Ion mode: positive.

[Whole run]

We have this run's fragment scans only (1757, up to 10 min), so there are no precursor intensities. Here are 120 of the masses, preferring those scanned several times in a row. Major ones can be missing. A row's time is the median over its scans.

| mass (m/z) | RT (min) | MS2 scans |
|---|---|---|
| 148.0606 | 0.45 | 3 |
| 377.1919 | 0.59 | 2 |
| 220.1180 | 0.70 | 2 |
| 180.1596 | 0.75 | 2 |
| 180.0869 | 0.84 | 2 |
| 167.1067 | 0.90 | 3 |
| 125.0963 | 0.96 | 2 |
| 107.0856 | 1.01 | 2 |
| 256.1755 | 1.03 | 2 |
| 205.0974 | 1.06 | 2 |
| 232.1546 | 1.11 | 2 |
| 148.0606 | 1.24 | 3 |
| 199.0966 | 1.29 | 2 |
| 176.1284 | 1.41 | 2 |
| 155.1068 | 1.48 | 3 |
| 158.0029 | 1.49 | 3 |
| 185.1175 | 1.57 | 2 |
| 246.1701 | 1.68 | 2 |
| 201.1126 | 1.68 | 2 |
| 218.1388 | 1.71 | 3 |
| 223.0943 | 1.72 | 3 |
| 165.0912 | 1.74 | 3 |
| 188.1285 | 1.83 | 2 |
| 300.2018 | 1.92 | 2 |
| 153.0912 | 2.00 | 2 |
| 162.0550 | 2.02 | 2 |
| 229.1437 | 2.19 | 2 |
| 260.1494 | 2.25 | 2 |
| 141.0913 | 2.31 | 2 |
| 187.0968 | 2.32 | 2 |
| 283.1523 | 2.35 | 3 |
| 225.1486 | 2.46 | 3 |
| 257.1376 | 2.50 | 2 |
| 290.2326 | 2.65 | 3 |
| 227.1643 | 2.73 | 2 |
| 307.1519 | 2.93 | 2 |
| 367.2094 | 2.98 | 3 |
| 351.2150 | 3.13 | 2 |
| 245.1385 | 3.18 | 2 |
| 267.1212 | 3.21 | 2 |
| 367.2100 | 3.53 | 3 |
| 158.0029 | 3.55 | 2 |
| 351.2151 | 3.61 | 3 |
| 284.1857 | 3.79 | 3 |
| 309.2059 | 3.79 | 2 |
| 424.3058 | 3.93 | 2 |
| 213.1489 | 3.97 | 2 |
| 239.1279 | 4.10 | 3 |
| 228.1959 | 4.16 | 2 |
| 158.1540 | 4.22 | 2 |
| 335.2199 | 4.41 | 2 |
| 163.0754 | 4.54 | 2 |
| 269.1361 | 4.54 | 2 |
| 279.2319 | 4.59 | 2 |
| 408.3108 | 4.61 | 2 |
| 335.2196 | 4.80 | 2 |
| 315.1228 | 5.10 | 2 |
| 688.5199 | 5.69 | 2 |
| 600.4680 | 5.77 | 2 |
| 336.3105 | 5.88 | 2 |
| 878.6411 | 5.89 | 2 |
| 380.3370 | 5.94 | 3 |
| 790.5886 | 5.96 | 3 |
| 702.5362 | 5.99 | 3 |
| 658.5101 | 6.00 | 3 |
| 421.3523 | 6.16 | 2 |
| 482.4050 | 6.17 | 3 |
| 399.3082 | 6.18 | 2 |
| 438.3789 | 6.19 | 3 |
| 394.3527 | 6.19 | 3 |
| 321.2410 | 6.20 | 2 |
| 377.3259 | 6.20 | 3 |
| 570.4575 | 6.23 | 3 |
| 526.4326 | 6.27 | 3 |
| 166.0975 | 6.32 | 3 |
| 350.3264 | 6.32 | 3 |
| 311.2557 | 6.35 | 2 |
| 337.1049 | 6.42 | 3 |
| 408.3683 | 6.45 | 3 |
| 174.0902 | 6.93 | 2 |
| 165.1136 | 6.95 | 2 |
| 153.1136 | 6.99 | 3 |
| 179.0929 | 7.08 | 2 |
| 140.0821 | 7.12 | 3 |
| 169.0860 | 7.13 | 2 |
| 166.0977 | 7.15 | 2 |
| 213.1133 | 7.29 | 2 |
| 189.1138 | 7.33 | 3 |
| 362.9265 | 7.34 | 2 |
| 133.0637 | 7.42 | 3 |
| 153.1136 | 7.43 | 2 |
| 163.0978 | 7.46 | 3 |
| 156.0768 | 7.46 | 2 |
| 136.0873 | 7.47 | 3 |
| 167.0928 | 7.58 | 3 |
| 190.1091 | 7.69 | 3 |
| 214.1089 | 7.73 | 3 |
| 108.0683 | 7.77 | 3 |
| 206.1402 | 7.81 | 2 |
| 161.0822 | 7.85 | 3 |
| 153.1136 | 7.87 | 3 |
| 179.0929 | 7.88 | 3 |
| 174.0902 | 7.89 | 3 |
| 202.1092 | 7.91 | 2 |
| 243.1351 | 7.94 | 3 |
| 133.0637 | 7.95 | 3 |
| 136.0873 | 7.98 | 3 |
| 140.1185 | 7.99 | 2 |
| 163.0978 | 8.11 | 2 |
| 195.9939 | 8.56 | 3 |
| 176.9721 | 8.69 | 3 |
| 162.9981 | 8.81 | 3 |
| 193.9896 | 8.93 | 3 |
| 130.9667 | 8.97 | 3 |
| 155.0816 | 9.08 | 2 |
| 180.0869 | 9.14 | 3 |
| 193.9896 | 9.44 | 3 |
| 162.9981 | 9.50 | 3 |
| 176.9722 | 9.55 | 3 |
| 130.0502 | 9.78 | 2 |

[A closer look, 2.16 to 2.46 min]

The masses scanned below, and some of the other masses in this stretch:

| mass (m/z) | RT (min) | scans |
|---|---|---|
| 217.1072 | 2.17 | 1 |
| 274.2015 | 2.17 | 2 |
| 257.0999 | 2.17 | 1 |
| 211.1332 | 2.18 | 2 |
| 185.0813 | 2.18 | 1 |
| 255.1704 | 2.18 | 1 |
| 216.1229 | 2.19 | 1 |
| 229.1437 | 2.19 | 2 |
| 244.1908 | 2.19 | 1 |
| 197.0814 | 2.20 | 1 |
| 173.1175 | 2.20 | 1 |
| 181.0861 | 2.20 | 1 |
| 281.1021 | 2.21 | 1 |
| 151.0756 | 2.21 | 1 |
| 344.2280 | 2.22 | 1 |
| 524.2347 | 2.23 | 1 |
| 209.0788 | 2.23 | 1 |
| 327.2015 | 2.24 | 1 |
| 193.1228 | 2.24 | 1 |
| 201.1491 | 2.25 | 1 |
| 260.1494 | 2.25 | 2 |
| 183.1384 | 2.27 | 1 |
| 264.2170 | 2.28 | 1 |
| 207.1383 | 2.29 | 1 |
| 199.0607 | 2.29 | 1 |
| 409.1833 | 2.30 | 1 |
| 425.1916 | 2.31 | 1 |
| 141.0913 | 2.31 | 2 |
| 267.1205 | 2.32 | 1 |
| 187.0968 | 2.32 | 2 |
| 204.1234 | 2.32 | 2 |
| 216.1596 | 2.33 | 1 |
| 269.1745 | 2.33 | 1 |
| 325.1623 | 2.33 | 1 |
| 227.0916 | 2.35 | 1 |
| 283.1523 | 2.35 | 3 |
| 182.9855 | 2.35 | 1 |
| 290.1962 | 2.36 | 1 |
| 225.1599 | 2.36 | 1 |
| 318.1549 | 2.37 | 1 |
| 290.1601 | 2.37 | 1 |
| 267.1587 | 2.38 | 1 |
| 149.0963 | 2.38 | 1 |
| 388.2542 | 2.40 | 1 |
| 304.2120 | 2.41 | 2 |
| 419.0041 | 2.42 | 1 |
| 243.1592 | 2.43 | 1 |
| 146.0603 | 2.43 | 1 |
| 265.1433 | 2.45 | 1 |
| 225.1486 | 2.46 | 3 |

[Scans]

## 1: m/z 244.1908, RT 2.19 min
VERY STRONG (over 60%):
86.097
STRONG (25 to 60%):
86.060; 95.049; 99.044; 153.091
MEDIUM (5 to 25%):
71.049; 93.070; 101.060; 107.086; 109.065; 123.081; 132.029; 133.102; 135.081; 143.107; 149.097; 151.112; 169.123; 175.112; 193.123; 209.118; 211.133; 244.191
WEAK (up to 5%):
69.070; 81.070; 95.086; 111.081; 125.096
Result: Ion C13H26NO3+, likely [M+H]+ of C13H25NO3; structure open. Estimated probability 0.86. Likely class: Carboxylic acids and derivatives.
Peaks: m/z 69.070 C5H9+; m/z 71.049 C4H7O+; m/z 81.070 C6H9+; m/z 86.060 C4H8NO+; m/z 86.097 C5H12N+; m/z 93.070 C7H9+; m/z 95.049 C6H7O+; m/z 95.086 C7H11+; m/z 99.044 C5H7O2+; m/z 101.060 C5H9O2+; m/z 107.086 C8H11+; m/z 109.065 C7H9O+; m/z 111.081 C7H11O+; m/z 123.081 C8H11O+; m/z 125.096 C8H13O+; m/z 133.102 C10H13+; m/z 143.107 C8H15O2+; m/z 149.097 C10H13O+; m/z 151.112 C10H15O+; m/z 169.123 C10H17O2+; m/z 244.191 C13H26NO3+ (precursor)

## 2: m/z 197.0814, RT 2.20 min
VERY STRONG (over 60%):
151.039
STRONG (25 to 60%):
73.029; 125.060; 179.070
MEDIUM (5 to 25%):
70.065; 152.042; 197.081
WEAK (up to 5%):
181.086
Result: [M+H]+ of C10H12O4; best candidate, uncertain: beta-Hydroxypropiovanillone, COc1cc(C(=O)CCO)ccc1O. Estimated probability 0.56. Likely class: Organooxygen compounds.
Ranked candidates for C10H12O4 [M+H]+: beta-Hydroxypropiovanillone, COc1cc(C(=O)CCO)ccc1O 0.56; 3-hydroxy-1-(3-hydroxy-4-methoxyphenyl)propan-1-one, COc1ccc(C(=O)CCO)cc1O 0.03; something else 0.41
Peaks: m/z 73.029 C3H5O2+; m/z 125.060 C7H9O2+; m/z 151.039 C8H7O3+; m/z 179.070 C10H11O3+; m/z 197.081 C10H13O4+ (precursor)

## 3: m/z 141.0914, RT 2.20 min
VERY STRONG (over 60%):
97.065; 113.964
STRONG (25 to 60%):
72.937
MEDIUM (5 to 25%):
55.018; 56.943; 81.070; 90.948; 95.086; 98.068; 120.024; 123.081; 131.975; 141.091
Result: Ion formula C8H13O2+; adduct and structure open. Much of the strong signal is not assigned to this ion.

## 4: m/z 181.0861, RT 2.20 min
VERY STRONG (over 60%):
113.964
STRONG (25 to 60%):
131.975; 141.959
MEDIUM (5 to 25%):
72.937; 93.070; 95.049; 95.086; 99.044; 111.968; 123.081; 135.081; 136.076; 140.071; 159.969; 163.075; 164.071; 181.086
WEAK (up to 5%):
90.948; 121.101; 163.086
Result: Ion formula C10H13O3+; adduct and structure open. This scan alone may not settle the call. Much of the strong signal is not assigned to this ion.

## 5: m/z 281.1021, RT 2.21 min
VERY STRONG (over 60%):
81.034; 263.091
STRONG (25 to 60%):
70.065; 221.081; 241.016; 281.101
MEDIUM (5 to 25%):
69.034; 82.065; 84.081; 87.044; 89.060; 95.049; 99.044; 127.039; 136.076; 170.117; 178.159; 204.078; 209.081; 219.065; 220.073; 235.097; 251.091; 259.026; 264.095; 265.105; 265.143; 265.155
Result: Precursor loses H2O to 263.091, CH2O to 251.091, CH2O2 to 235.097, C2H4O2 to 221.081. By mass alone: 136.076 C8H10NO+, 127.039 C6H7O3+, 99.044 C5H7O2+, 95.049 C6H7O+, 89.060 C4H9O2+, 87.044 C4H7O2+, 84.081 C5H10N+, 82.065 C5H8N+, 81.034 C5H5O+, 70.065 C4H8N+, 69.034 C4H5O+. Possible markers: 136.076 (tyrosine immonium), 89.060 (polyethylene glycol unit), 84.081 (lysine or pipecolate immonium).

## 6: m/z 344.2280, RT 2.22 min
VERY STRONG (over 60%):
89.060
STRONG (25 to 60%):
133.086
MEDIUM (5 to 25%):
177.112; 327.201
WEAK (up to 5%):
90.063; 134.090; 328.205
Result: [M+NH4]+ of C14H30O8: heptaethylene glycol, OCCOCCOCCOCCOCCOCCOCCO. Estimated probability 0.96. Likely class: Organooxygen compounds.
Ranked candidates for C14H30O8 [M+NH4]+: heptaethylene glycol, OCCOCCOCCOCCOCCOCCOCCO 0.96; something else 0.04
Peaks: m/z 89.060 C4H9O2+; m/z 133.086 C6H13O3+; m/z 177.112 C8H17O4+; m/z 327.201 C14H31O8+

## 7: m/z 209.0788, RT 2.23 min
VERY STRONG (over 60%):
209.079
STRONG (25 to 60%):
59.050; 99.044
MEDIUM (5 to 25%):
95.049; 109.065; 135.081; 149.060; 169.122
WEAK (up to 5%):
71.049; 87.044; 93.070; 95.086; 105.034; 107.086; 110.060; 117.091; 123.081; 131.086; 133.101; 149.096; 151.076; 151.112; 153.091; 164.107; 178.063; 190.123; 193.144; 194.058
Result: By mass alone: 153.091 C9H13O2+, 123.081 C8H11O+, 117.091 C6H13O2+, 109.065 C7H9O+, 107.086 C8H11+, 99.044 C5H7O2+, 95.086 C7H11+, 95.049 C6H7O+, 93.070 C7H9+, 87.044 C4H7O2+, 71.049 C4H7O+, 59.050 C3H7O+.

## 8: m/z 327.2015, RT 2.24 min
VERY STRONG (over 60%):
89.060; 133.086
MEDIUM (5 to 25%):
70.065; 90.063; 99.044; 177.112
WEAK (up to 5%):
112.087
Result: Appears at about the same time as scan 6, and the two masses fit one molecule, C14H30O8, as [M+NH4]+ there and [M+H]+ here. Without that clue: By mass alone: 133.086 C6H13O3+, 99.044 C5H7O2+, 89.060 C4H9O2+, 70.065 C4H8N+. Possible markers: 133.086 (polyethylene glycol unit), 89.060 (polyethylene glycol unit).

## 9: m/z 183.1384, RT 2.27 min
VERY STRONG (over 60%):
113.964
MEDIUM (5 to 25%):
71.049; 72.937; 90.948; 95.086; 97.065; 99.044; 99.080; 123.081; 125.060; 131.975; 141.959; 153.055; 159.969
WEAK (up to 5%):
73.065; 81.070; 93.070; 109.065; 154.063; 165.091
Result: Ion formula C11H19O2+; adduct and structure open. This scan alone may not settle the call. Much of the strong signal is not assigned to this ion.

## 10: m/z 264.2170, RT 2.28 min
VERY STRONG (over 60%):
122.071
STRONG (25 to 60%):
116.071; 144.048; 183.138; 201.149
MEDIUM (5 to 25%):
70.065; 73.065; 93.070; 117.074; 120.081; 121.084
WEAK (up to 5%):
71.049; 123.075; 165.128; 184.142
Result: Best ion formula, uncertain: C13H30NO4+. This scan alone may not settle the call.

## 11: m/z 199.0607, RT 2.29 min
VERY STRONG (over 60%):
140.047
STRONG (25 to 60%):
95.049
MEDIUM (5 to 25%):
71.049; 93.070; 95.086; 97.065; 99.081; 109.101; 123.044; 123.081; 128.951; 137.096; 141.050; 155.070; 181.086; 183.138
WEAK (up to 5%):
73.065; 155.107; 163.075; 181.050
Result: Tentatively Syringic acid, COc1cc(C(=O)O)cc(OC)c1O or a related isomer (C9H10O5, [M+H]+). Estimated probability 0.51. Likely class: Benzene and substituted derivatives.
Ranked candidates for C9H10O5 [M+H]+: Syringic acid, COc1cc(C(=O)O)cc(OC)c1O 0.20; 3-Hydroxy-4,5-dimethoxybenzoic acid, COc1cc(C(=O)O)cc(O)c1OC 0.16; something else 0.64
Peaks: m/z 71.049 C4H7O+; m/z 93.070 C7H9+; m/z 95.049 C6H7O+; m/z 97.065 C6H9O+; m/z 99.081 C6H11O+; m/z 123.044 C7H7O2+; m/z 140.047 C7H8O3+•; m/z 155.070 C8H11O3+; m/z 181.050 C9H9O4+

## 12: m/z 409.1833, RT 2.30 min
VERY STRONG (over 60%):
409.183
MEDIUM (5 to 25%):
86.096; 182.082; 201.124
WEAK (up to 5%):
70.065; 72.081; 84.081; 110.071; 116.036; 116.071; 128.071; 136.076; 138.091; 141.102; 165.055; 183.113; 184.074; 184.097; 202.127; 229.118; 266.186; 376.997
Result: By mass alone: 141.102 C7H13N2O+, 138.091 C8H12NO+, 136.076 C8H10NO+, 116.071 C5H10NO2+, 110.071 C5H8N3+, 86.096 C5H12N+, 84.081 C5H10N+, 72.081 C4H10N+, 70.065 C4H8N+. Possible markers: 136.076 (tyrosine immonium). Formula candidates: C17H25N6O6+, score 0.27.

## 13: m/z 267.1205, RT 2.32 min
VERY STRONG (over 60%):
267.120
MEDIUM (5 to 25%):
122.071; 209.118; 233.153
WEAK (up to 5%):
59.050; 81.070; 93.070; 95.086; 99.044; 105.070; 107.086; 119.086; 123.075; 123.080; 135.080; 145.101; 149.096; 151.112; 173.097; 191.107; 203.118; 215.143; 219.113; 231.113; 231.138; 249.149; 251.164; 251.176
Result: Ion C12H20NaO5+, likely [M+Na]+ of C12H20O5; structure open. This scan alone may not settle the call. Estimated probability 0.81.
Peaks: m/z 59.050 C3H7O+; m/z 81.070 C6H9+; m/z 93.070 C7H9+; m/z 95.086 C7H11+; m/z 99.044 C5H7O2+; m/z 105.070 C8H9+; m/z 107.086 C8H11+; m/z 119.086 C9H11+; m/z 123.080 C8H11O+; m/z 135.080 C9H11O+; m/z 145.101 C11H13+; m/z 149.096 C10H13O+; m/z 151.112 C10H15O+; m/z 173.097 C12H13O+; m/z 191.107 C12H15O2+; m/z 209.118 C12H17O3+; m/z 267.120 C12H20NaO5+ (precursor)

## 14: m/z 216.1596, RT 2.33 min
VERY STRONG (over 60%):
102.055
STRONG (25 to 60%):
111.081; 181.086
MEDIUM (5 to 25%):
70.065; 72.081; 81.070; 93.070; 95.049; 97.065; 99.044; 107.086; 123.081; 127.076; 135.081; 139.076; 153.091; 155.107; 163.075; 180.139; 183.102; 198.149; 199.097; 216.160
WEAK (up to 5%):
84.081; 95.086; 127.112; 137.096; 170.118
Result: Ion C11H22NO3+, likely [M+H]+ of C11H21NO3; structure open. Estimated probability 0.75.
Peaks: m/z 70.065 C4H8N+; m/z 72.081 C4H10N+; m/z 81.070 C6H9+; m/z 84.081 C5H10N+; m/z 93.070 C7H9+; m/z 95.049 C6H7O+; m/z 95.086 C7H11+; m/z 97.065 C6H9O+; m/z 99.044 C5H7O2+; m/z 102.055 C4H8NO2+; m/z 107.086 C8H11+; m/z 111.081 C7H11O+; m/z 123.081 C8H11O+; m/z 127.076 C7H11O2+; m/z 127.112 C8H15O+; m/z 135.081 C9H11O+; m/z 137.096 C9H13O+; m/z 139.076 C8H11O2+; m/z 153.091 C9H13O2+; m/z 155.107 C9H15O2+; m/z 170.118 C9H16NO2+; m/z 180.139 C11H18NO+; m/z 198.149 C11H20NO2+; m/z 216.160 C11H22NO3+ (precursor)

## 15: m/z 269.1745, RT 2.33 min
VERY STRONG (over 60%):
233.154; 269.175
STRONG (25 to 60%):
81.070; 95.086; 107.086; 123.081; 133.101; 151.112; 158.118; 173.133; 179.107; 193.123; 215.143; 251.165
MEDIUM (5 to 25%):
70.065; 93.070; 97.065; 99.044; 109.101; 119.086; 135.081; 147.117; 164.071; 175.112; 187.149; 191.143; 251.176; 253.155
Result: Precursor loses H2O to 251.165, 2 H2O to 233.154, 3 H2O to 215.143. By mass alone: 151.112 C10H15O+, 147.117 C11H15+, 135.081 C9H11O+, 133.101 C10H13+, 123.081 C8H11O+, 119.086 C9H11+, 109.101 C8H13+, 107.086 C8H11+, 99.044 C5H7O2+, 97.065 C6H9O+, 95.086 C7H11+, 93.070 C7H9+, 81.070 C6H9+, 70.065 C4H8N+. Possible markers: 70.065 (proline immonium).

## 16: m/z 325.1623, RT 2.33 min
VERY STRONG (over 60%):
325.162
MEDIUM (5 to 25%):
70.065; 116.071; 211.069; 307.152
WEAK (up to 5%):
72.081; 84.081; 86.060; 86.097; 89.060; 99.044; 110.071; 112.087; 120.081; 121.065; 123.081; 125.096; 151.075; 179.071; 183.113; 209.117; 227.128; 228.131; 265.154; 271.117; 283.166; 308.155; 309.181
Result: Precursor loses H2O to 307.152. Formula candidates: C13H21N6O4+, score 0.69. The first would be C13H20N6O4 as [M+H]+. If C13H21N6O4+: peaks explained: 307.152 C13H19N6O3+, 183.113 C9H15N2O2+, 151.075 C9H11O2+, 125.096 C8H13O+, 123.081 C8H11O+, 121.065 C8H9O+, 120.081 C8H10N+, 116.071 C5H10NO2+, 112.087 C5H10N3+, 110.071 C5H8N3+, 99.044 C5H7O2+, 89.060 C4H9O2+, 86.097 C5H12N+, 86.060 C4H8NO+, 84.081 C5H10N+, 72.081 C4H10N+, 70.065 C4H8N+.

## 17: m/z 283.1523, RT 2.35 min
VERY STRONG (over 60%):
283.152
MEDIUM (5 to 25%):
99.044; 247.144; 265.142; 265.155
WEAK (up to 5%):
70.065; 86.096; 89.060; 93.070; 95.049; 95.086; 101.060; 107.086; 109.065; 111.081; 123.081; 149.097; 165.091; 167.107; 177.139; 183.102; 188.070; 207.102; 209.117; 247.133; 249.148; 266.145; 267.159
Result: Ion C13H24NaO5+, likely [M+Na]+ of C13H24O5; structure open. This scan alone may not settle the call. Estimated probability 0.77.
Peaks: m/z 89.060 C4H9O2+; m/z 93.070 C7H9+; m/z 95.049 C6H7O+; m/z 95.086 C7H11+; m/z 99.044 C5H7O2+; m/z 101.060 C5H9O2+; m/z 107.086 C8H11+; m/z 109.065 C7H9O+; m/z 111.081 C7H11O+; m/z 123.081 C8H11O+; m/z 149.097 C10H13O+; m/z 165.091 C10H13O2+; m/z 167.107 C10H15O2+; m/z 183.102 C10H15O3+; m/z 209.117 C12H17O3+; m/z 265.142 C13H22NaO4+; m/z 283.152 C13H24NaO5+ (precursor)

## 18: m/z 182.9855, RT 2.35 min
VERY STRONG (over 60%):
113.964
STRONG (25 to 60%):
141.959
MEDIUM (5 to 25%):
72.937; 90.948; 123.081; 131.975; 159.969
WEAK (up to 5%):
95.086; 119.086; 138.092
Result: Likely inorganic or metal-containing ion. Estimated probability 0.80.

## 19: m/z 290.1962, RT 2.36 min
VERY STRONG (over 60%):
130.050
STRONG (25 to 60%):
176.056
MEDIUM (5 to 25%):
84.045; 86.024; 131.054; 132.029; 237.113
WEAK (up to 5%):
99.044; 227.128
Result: Best ion formula, uncertain: C14H28NO5+. Estimated probability 0.56.
Peaks: m/z 84.045 C4H6NO+; m/z 86.024 C3H4NO2+; m/z 99.044 C5H7O2+; m/z 130.050 C5H8NO3+; m/z 132.029 C4H6NO4+; m/z 176.056 C6H10NO5+; m/z 227.128 C12H19O4+

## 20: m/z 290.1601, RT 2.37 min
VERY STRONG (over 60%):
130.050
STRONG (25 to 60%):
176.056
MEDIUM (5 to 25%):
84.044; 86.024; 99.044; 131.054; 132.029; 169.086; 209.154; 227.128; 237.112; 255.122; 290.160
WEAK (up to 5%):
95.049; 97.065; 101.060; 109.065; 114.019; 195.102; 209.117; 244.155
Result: Ion C13H24NO6+, likely [M+H]+ of C13H23NO6; structure open. Estimated probability 0.82. Likely class: Carboxylic acids and derivatives.
Peaks: m/z 84.044 C4H6NO+; m/z 86.024 C3H4NO2+; m/z 95.049 C6H7O+; m/z 97.065 C6H9O+; m/z 99.044 C5H7O2+; m/z 101.060 C5H9O2+; m/z 109.065 C7H9O+; m/z 114.019 C4H4NO3+; m/z 130.050 C5H8NO3+; m/z 132.029 C4H6NO4+; m/z 169.086 C9H13O3+; m/z 176.056 C6H10NO5+; m/z 195.102 C11H15O3+; m/z 209.117 C12H17O3+; m/z 227.128 C12H19O4+; m/z 237.112 C13H17O4+; m/z 244.155 C12H22NO4+; m/z 255.122 C13H19O5+; m/z 290.160 C13H24NO6+ (precursor)

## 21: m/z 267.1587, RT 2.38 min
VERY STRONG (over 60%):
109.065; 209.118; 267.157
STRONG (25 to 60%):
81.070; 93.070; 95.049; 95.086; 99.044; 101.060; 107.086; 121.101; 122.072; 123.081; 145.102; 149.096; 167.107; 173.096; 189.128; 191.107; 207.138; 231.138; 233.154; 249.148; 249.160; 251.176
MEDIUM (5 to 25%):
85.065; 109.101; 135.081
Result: Ion C15H23O4+, likely [M+H]+ of C15H22O4; structure open. This scan alone may not settle the call. Estimated probability 0.81.
Ranked candidates: Dihydroartemisinin, CC1CCC2C(C)C(O)OC3OC4(C)CCC1C32OO4 as [M+H-H2O]+ 0.18; CC1=COC2OC3(C)CCC4C(C)CCC1C24OO3 as [M+H]+ 0.11; something else 0.71
Peaks: m/z 81.070 C6H9+; m/z 85.065 C5H9O+; m/z 93.070 C7H9+; m/z 95.049 C6H7O+; m/z 95.086 C7H11+; m/z 99.044 C5H7O2+; m/z 101.060 C5H9O2+; m/z 107.086 C8H11+; m/z 109.065 C7H9O+; m/z 109.101 C8H13+; m/z 121.101 C9H13+; m/z 123.081 C8H11O+; m/z 135.081 C9H11O+; m/z 145.102 C11H13+; m/z 149.096 C10H13O+; m/z 167.107 C10H15O2+; m/z 173.096 C12H13O+; m/z 189.128 C13H17O+; m/z 191.107 C12H15O2+; m/z 207.138 C13H19O2+; m/z 209.118 C12H17O3+; m/z 231.138 C15H19O2+; m/z 249.148 C15H21O3+; m/z 267.157 C15H23O4+ (precursor)

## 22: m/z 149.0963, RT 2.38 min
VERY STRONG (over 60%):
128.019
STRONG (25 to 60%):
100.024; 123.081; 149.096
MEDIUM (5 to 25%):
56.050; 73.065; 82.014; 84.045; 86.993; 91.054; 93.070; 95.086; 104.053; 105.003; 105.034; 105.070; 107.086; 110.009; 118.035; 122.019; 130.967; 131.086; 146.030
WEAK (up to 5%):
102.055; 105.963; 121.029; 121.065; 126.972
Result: Best ion formula, uncertain: C10H13O+. Much of the strong signal is not assigned to this ion.

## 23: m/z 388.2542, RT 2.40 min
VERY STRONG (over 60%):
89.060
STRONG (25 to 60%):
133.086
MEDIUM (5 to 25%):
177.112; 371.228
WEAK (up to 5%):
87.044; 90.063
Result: Likely Octaethylene glycol, OCCOCCOCCOCCOCCOCCOCCOCCO (C16H34O9, [M+NH4]+). Estimated probability 0.90. Likely class: Organooxygen compounds.
Ranked candidates for C16H34O9 [M+NH4]+: Octaethylene glycol, OCCOCCOCCOCCOCCOCCOCCOCCO 0.90; something else 0.10
Peaks: m/z 87.044 C4H7O2+; m/z 89.060 C4H9O2+; m/z 133.086 C6H13O3+; m/z 177.112 C8H17O4+; m/z 371.228 C16H35O9+

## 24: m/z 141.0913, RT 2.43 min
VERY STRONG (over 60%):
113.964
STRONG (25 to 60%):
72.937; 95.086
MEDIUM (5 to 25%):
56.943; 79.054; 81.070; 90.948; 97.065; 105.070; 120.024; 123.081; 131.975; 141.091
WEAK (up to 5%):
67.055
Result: Ion formula C8H13O2+; adduct and structure open. This scan alone may not settle the call. Much of the strong signal is not assigned to this ion.

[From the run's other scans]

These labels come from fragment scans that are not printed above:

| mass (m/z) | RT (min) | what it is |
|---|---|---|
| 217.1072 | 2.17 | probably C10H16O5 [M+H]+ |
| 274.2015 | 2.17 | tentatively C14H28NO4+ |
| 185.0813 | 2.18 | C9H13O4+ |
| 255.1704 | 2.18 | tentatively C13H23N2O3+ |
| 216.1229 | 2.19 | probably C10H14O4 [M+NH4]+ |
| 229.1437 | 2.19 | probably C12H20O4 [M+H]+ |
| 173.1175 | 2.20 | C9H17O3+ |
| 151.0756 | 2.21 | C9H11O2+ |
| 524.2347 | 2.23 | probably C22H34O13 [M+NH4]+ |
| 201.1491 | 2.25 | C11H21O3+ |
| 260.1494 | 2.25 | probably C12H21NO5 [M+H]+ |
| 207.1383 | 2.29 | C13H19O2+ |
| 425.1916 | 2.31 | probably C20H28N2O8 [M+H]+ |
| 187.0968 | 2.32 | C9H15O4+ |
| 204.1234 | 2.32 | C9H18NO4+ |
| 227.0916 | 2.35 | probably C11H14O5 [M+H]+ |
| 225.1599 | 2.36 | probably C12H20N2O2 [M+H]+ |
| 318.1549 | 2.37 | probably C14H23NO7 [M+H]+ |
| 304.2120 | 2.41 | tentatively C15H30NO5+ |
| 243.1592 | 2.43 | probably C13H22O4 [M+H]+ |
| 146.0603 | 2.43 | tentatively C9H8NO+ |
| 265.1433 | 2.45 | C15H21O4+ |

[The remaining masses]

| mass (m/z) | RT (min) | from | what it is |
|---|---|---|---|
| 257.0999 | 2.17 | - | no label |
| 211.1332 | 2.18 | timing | probably [M+H-H2O]+ of the molecule that gives 229.1437 (C12H20O4) |
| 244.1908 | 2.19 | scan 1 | probably C13H25NO3 [M+H]+ |
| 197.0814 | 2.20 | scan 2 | tentatively beta-Hydroxypropiovanillone, C10H12O4 [M+H]+ |
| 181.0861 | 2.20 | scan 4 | probably C10H13O3+ (the spectrum may be mixed) |
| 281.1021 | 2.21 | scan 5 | no label |
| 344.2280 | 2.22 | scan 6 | heptaethylene glycol, C14H30O8 [M+NH4]+, usually a lab contaminant |
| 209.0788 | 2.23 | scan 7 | no label |
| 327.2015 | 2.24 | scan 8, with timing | probably [M+H]+ of the molecule that gives 344.2280 (heptaethylene glycol), usually a lab contaminant |
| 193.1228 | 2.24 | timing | probably [M+H-2H2O]+ of the molecule that gives 229.1437 (C12H20O4) |
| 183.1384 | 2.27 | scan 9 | probably C11H19O2+ (the spectrum may be mixed) |
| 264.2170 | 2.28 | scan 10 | tentatively C13H30NO4+ |
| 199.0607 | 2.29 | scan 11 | tentatively Syringic acid or an isomer, C9H10O5 [M+H]+ |
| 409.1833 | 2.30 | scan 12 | no label |
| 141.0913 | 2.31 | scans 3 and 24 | probably C8H13O2+ (the spectrum may be mixed) |
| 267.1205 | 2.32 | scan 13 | probably C12H20O5 [M+Na]+ |
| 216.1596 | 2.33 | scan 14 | probably C11H21NO3 [M+H]+ |
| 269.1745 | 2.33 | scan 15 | no label |
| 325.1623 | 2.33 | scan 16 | no label |
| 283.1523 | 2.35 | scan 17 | probably C13H24O5 [M+Na]+ |
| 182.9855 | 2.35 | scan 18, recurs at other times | probably an inorganic or metal-containing ion (perhaps background, or a peak's tail) |
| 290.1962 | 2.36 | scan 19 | tentatively C14H28NO5+ |
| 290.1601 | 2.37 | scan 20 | probably C13H23NO6 [M+H]+ |
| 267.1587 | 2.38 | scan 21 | probably C15H22O4 [M+H]+ |
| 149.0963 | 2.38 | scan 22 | tentatively C10H13O+ (the spectrum may be mixed) |
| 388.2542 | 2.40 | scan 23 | likely Octaethylene glycol, C16H34O9 [M+NH4]+, usually a lab contaminant |
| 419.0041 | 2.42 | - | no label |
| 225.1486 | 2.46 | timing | probably [M+H-H2O]+ of the molecule that gives 243.1592 (C13H22O4) |

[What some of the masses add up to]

- At 2.19 min, 3 masses probably come from one molecule, C12H20O4: 229.1437 [M+H]+, 211.1332 [M+H-H2O]+ and 193.1228 [M+H-2H2O]+.
- At 2.22 min, 2 masses probably come from one molecule, heptaethylene glycol (C14H30O8), usually a lab contaminant: 344.2280 [M+NH4]+ and 327.2015 [M+H]+.
- At 2.43 min, 2 masses probably come from one molecule, C13H22O4: 243.1592 [M+H]+ and 225.1486 [M+H-H2O]+.